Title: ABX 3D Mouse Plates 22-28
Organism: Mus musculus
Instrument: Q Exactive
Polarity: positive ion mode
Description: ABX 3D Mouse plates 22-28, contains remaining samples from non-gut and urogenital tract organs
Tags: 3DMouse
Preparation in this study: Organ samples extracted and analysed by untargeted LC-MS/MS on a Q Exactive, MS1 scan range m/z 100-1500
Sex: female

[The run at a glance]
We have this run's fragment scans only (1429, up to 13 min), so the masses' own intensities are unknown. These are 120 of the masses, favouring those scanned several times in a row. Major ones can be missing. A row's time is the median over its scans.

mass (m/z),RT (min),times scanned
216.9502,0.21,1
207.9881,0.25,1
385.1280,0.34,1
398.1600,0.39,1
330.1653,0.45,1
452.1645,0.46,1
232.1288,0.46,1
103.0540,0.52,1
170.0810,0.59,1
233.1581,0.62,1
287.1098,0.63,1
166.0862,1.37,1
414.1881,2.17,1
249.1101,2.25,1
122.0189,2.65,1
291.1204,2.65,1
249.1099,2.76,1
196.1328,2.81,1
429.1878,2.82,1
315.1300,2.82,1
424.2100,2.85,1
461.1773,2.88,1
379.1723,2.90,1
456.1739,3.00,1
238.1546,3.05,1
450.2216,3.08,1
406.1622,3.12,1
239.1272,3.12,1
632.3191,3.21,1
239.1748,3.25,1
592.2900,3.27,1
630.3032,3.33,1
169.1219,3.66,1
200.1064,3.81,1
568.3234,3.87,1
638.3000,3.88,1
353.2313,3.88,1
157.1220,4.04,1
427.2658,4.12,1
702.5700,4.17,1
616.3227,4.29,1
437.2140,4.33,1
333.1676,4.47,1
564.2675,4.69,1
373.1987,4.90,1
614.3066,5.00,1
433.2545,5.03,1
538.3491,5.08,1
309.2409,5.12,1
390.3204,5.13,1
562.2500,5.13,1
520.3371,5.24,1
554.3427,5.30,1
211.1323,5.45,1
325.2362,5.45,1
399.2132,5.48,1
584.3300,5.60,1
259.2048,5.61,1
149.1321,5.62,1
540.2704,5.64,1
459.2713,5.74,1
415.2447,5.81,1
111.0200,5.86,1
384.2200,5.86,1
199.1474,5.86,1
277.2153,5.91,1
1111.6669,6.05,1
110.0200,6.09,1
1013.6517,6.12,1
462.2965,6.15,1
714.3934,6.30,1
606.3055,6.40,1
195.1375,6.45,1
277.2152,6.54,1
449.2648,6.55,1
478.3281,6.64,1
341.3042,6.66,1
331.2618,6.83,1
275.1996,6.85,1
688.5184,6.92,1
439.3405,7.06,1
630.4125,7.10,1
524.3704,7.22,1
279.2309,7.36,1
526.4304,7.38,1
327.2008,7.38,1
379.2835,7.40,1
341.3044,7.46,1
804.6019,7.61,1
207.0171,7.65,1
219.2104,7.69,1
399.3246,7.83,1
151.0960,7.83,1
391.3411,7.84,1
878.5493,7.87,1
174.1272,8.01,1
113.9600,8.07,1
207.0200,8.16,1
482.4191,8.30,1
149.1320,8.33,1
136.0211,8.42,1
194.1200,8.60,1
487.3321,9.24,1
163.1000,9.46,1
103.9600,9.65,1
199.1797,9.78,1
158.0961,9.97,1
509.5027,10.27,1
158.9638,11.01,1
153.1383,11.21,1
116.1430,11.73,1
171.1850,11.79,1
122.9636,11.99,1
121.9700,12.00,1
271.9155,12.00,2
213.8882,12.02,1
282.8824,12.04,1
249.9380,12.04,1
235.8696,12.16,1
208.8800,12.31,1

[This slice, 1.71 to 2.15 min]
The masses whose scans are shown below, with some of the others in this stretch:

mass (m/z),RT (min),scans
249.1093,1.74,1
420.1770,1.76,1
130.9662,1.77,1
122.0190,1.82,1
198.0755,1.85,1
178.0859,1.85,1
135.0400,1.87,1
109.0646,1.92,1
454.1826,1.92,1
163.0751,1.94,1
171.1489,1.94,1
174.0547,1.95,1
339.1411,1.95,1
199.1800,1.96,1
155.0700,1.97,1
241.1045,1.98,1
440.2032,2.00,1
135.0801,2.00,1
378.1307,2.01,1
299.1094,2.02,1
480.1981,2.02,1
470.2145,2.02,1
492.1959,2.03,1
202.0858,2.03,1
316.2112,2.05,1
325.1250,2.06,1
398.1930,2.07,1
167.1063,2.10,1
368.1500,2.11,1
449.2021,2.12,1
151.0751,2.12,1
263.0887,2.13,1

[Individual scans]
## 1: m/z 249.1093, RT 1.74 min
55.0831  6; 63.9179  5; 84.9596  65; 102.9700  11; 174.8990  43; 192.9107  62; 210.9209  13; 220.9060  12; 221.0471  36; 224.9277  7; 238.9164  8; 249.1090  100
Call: Likely inorganic or metal-containing ion. Estimated probability 0.80.

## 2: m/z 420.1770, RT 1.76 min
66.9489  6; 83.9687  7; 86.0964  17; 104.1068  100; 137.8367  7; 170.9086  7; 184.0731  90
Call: Formula candidates: C18H31NO8P+, score 0.19; C23H27NNaO5+, score 0.09. Low-mass fragments fit 104.1068 C5H14NO+, 86.0964 C5H12N+. Possible markers: 104.1068 (choline).

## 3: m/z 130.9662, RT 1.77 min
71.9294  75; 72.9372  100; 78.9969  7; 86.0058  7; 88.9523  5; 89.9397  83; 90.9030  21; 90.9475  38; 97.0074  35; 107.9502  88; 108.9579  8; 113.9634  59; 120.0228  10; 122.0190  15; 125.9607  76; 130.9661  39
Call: Likely iron adduct ion: FeC2H5NO2+. Estimated probability 0.97.

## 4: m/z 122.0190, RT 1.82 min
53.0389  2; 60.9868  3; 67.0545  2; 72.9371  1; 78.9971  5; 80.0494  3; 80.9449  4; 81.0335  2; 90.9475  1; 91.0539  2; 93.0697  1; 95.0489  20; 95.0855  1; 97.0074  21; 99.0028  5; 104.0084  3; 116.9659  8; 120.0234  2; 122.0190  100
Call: Neutral losses: H2O to 104.0084.

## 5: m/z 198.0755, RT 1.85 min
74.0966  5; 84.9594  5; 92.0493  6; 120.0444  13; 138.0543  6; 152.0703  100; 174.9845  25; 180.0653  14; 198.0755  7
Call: C9H12NO4+; most likely C9H11NO4 as [M+H]+. No structure assigned. Estimated probability 0.93.
Annotated peaks: m/z 92.0493 C6H6N+; m/z 120.0444 C7H6NO+ loss of C2H6O3; m/z 138.0543 C7H8NO2+ loss of C2H4O2; m/z 152.0703 C8H10NO2+ loss of CH2O2; m/z 180.0653 C9H10NO3+ loss of H2O; m/z 198.0755 C9H12NO4+ (precursor)

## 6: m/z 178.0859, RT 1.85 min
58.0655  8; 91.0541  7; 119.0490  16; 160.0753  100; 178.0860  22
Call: [M+H]+ of C10H11NO2, probably 5-Hydroxytryptophol, OCCc1c[nH]c2ccc(O)cc12. Estimated probability 0.74.
Structure candidates for C10H11NO2 [M+H]+, most likely first: 5-Hydroxytryptophol, OCCc1c[nH]c2ccc(O)cc12 (74%); other (26%)
Annotated peaks: m/z 58.0655 C3H8N+; m/z 91.0541 C7H7+ loss of C3H5NO2; m/z 119.0490 C8H7O+ loss of C2H5NO; m/z 160.0753 C10H10NO+ loss of H2O; m/z 178.0860 C10H12NO2+ (precursor)

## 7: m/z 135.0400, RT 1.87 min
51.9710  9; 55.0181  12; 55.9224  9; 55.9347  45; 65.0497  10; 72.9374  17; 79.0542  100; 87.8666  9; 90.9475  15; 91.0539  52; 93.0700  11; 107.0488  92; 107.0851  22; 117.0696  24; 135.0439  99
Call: Low-mass fragments fit 79.0542 C6H7+, 55.0181 C3H3O+.

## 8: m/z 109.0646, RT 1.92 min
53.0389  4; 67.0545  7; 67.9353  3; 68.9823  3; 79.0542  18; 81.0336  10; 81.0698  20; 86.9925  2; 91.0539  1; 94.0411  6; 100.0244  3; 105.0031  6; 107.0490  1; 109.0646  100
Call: C7H9O+; most likely C7H8O as [M+H]+. No structure assigned. Estimated probability 0.82.
Annotated peaks: m/z 53.0389 C4H5+ loss of C3H4O; m/z 67.0545 C5H7+ loss of C2H2O; m/z 79.0542 C6H7+ loss of CH2O; m/z 81.0336 C5H5O+ loss of C2H4; m/z 81.0698 C6H9+ loss of CO; m/z 91.0539 C7H7+ loss of H2O; m/z 94.0411 C6H6O+•; m/z 109.0646 C7H9O+ (precursor)

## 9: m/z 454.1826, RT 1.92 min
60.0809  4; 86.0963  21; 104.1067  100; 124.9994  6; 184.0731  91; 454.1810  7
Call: Best ion formula, uncertain: C18H33NO10P+. Estimated probability 0.59.
Annotated peaks: m/z 60.0809 C3H10N+; m/z 86.0963 C5H12N+; m/z 104.1067 C5H14NO+; m/z 124.9994 C2H6O4P+; m/z 184.0731 C5H15NO4P+; m/z 454.1810 C18H33NO10P+ (precursor)

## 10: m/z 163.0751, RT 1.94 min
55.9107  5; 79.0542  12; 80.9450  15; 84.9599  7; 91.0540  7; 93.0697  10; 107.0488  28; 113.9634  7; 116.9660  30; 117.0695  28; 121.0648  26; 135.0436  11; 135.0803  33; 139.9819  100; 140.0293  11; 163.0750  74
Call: Composition C10H11O2+; not identified further.

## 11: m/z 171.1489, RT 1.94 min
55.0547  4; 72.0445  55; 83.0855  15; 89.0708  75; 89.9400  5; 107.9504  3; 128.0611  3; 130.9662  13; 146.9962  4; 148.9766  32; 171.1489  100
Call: C9H19N2O+; most likely C9H18N2O as [M+H]+. No structure assigned. Estimated probability 0.88.
Structure candidates for C9H18N2O [M+H]+, most likely first: 3-Cyclohexyl-1,1-dimethylurea, CN(C)C(=O)NC1CCCCC1 (49%); other (51%)
Annotated peaks: m/z 55.0547 C4H7+; m/z 72.0445 C3H6NO+ loss of C6H13N; m/z 83.0855 C6H11+ loss of C3H8N2O; m/z 89.0708 C3H9N2O+ loss of C6H10; m/z 171.1489 C9H19N2O+ (precursor)

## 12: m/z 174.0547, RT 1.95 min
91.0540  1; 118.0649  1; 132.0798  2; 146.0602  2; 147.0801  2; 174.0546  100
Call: C10H8NO2+; most likely C10H7NO2 as [M+H]+. No structure assigned. Estimated probability 0.88.
Annotated peaks: m/z 91.0540 C7H7+ loss of C3HNO2; m/z 118.0649 C8H8N+ loss of C2O2; m/z 146.0602 C9H8NO+ loss of CO; m/z 174.0546 C10H8NO2+ (precursor)

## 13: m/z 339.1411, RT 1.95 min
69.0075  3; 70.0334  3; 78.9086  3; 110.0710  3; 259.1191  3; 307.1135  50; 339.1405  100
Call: Best ion formula, uncertain: C15H24NaO7+. A better scan would help confirm this. Estimated probability 0.78.
Annotated peaks: m/z 307.1135 C14H20NaO6+ loss of CH4O; m/z 339.1405 C15H24NaO7+ (precursor)

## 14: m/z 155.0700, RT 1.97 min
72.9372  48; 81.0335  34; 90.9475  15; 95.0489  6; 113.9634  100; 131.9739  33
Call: Composition C8H11O3+; not identified further. Much of the strong signal is not assigned to this ion.

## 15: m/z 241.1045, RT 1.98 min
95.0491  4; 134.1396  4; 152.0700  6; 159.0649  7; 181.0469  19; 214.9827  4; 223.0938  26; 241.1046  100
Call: Best ion formula, uncertain: C10H18NaO5+. A better scan would help confirm this. Estimated probability 0.84.
Annotated peaks: m/z 95.0491 C6H7O+; m/z 159.0649 C7H11O4+ loss of C3H7NaO; m/z 181.0469 C7H10NaO4+ loss of C3H8O; m/z 223.0938 C10H16NaO4+ loss of H2O; m/z 241.1046 C10H18NaO5+ (precursor)

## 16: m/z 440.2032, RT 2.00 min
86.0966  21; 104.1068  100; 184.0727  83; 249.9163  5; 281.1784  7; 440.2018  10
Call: Low-mass fragments fit 104.1068 C5H14NO+, 86.0966 C5H12N+. Possible markers: 104.1068 (choline).

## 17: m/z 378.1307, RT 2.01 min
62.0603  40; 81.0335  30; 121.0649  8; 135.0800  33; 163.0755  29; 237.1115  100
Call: Formula candidates: C15H25NO8P+, score 0.20; C20H21NNaO5+, score 0.17. Neutral losses: C2H8NO4P to 237.1115. Low-mass fragments fit 135.0800 C9H11O+, 121.0649 C8H9O+, 81.0335 C5H5O+, 62.0603 C2H8NO+.

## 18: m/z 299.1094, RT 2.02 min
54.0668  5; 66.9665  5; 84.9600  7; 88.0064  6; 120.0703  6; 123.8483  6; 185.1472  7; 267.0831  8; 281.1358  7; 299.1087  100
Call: Best ion formula, uncertain: C12H20NaO7+. A better scan would help confirm this.

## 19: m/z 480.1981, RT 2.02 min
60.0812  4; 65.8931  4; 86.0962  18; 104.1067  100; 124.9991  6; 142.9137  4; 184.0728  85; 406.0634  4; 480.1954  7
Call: Formula candidates: C25H31NNaO7+, score 0.49; C20H35NO10P+, score 0.44. Low-mass fragments fit 104.1067 C5H14NO+, 86.0962 C5H12N+. Possible markers: 104.1067 (choline).

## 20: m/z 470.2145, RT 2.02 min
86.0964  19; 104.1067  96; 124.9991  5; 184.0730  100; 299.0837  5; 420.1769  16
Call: C19H37NO10P+; most likely C19H36NO10P as [M+H]+. No structure assigned. Estimated probability 0.84. Class: Glycerophospholipids.
Annotated peaks: m/z 86.0964 C5H12N+; m/z 104.1067 C5H14NO+; m/z 124.9991 C2H6O4P+; m/z 184.0730 C5H15NO4P+; m/z 420.1769 C18H31NO8P+

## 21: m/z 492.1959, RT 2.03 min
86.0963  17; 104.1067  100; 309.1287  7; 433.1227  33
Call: Comes out with scan 20, and the two masses fit one molecule, C19H36NO10P, as [M+H]+ there and [M+Na]+ here. That would make the ion C19H36NNaO10P+.
Annotated peaks: m/z 86.0963 C5H12N+; m/z 104.1067 C5H14NO+; m/z 433.1227 C16H27NaO10P+ loss of C3H9N

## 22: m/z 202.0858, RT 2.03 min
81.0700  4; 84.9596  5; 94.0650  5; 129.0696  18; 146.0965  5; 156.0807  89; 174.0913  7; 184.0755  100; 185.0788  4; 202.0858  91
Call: Ion C12H12NO2+; neutral C12H11NO2, RDBE 8; structure open.
Annotated peaks: m/z 81.0700 C6H9+; m/z 94.0650 C6H8N+; m/z 129.0696 C10H9+ loss of C2H3NO2; m/z 146.0965 C10H12N+ loss of C2O2; m/z 156.0807 C11H10N+ loss of CH2O2; m/z 174.0913 C11H12NO+ loss of CO; m/z 184.0755 C12H10NO+ loss of H2O; m/z 202.0858 C12H12NO2+ (precursor)

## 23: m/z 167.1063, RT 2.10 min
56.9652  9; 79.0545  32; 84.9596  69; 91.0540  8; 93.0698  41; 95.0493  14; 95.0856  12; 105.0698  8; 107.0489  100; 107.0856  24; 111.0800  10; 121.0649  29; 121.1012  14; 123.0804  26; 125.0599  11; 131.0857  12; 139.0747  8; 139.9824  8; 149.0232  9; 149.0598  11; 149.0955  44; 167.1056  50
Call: Composition C10H15O2+; not identified further. Estimated probability 1.00.
Structure candidates for C10H14O2 [M+H]+, most likely first: Idramantone, O=C1C2CC3CC1CC(O)(C3)C2 (22%); other (78%)
Annotated peaks: m/z 79.0545 C6H7+ loss of C4H8O2; m/z 91.0540 C7H7+ loss of C3H8O2; m/z 93.0698 C7H9+ loss of C3H6O2; m/z 95.0493 C6H7O+ loss of C4H8O; m/z 95.0856 C7H11+ loss of C3H4O2; m/z 105.0698 C8H9+ loss of C2H6O2; m/z 107.0489 C7H7O+ loss of C3H8O; m/z 107.0856 C8H11+ loss of C2H4O2; m/z 111.0800 C7H11O+ loss of C3H4O; m/z 121.0649 C8H9O+ loss of C2H6O; m/z 121.1012 C9H13+ loss of CH2O2; m/z 123.0804 C8H11O+ loss of C2H4O; m/z 125.0599 C7H9O2+ loss of C3H6; m/z 131.0857 C10H11+ loss of 2 H2O; m/z 139.0747 C8H11O2+ loss of C2H4; m/z 149.0955 C10H13O+ loss of H2O; m/z 167.1056 C10H15O2+ (precursor)

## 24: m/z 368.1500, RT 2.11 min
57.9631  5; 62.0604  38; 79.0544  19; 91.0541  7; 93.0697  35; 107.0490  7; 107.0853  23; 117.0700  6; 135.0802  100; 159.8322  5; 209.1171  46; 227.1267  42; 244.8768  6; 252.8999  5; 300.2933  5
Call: Formula candidates: C18H26NO5S+, score 0.20. Low-mass fragments fit 135.0802 C9H11O+, 117.0700 C9H9+, 107.0853 C8H11+, 107.0490 C7H7O+, 93.0697 C7H9+, 91.0541 C7H7+, 79.0544 C6H7+, 62.0604 C2H8NO+.

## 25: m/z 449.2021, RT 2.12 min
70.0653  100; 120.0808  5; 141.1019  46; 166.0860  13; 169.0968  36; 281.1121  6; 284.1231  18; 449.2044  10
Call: C21H29N4O7+; most likely C21H28N4O7 as [M+H]+. No structure assigned. Estimated probability 1.00. Class: Polypeptides.
Structure candidates for C21H28N4O7 [M+H]+, most likely first: CC(NC(=O)C1CCCN1)C(=O)NC(CC(=O)O)C(=O)NC(Cc1ccccc1)C(=O)O (in silico) (15%); CC(N)C(=O)N1CCCC1C(=O)NC(CC(=O)O)C(=O)NC(Cc1ccccc1)C(=O)O (in silico) (9%); other (76%)
Annotated peaks: m/z 70.0653 C4H8N+; m/z 120.0808 C8H10N+; m/z 141.1019 C7H13N2O+; m/z 166.0860 C9H12NO2+; m/z 169.0968 C8H13N2O2+; m/z 281.1121 C13H17N2O5+; m/z 284.1231 C12H18N3O5+; m/z 449.2044 C21H29N4O7+ (precursor)

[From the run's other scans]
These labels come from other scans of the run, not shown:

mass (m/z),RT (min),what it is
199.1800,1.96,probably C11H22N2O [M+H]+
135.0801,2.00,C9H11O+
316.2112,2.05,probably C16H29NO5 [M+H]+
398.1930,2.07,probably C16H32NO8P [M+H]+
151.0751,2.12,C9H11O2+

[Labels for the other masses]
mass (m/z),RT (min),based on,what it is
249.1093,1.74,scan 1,probably an inorganic or metal-containing ion
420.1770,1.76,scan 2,unknown
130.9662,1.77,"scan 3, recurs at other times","probably an iron adduct ion (perhaps background, or a peak's tail)"
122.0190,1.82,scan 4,unknown
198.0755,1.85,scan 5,probably C9H11NO4 [M+H]+
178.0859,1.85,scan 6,"likely 5-Hydroxytryptophol, C10H11NO2 [M+H]+"
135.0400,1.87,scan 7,unknown
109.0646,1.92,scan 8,probably C7H8O [M+H]+
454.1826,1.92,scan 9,tentatively C18H33NO10P+
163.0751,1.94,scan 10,probably C10H11O2+
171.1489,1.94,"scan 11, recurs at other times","probably C9H18N2O [M+H]+ (perhaps background, or a peak's tail)"
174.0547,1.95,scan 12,probably C10H7NO2 [M+H]+
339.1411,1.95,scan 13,tentatively C15H24NaO7+
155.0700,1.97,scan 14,probably C8H11O3+ (the spectrum may be mixed)
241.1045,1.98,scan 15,tentatively C10H18NaO5+
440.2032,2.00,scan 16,unknown
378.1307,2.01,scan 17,unknown
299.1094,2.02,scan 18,tentatively C12H20NaO7+
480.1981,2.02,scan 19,unknown
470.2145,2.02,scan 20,probably C19H36NO10P [M+H]+
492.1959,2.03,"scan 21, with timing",probably [M+Na]+ of the molecule that gives 470.2145 (C19H36NO10P)
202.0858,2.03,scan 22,C12H12NO2+
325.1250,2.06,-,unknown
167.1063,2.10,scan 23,C10H15O2+
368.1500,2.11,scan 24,unknown
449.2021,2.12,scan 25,probably C21H28N4O7 [M+H]+
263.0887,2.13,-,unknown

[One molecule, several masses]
- At 2.02 min, 2 masses probably come from one molecule, C19H36NO10P: 470.2145 [M+H]+ and 492.1959 [M+Na]+.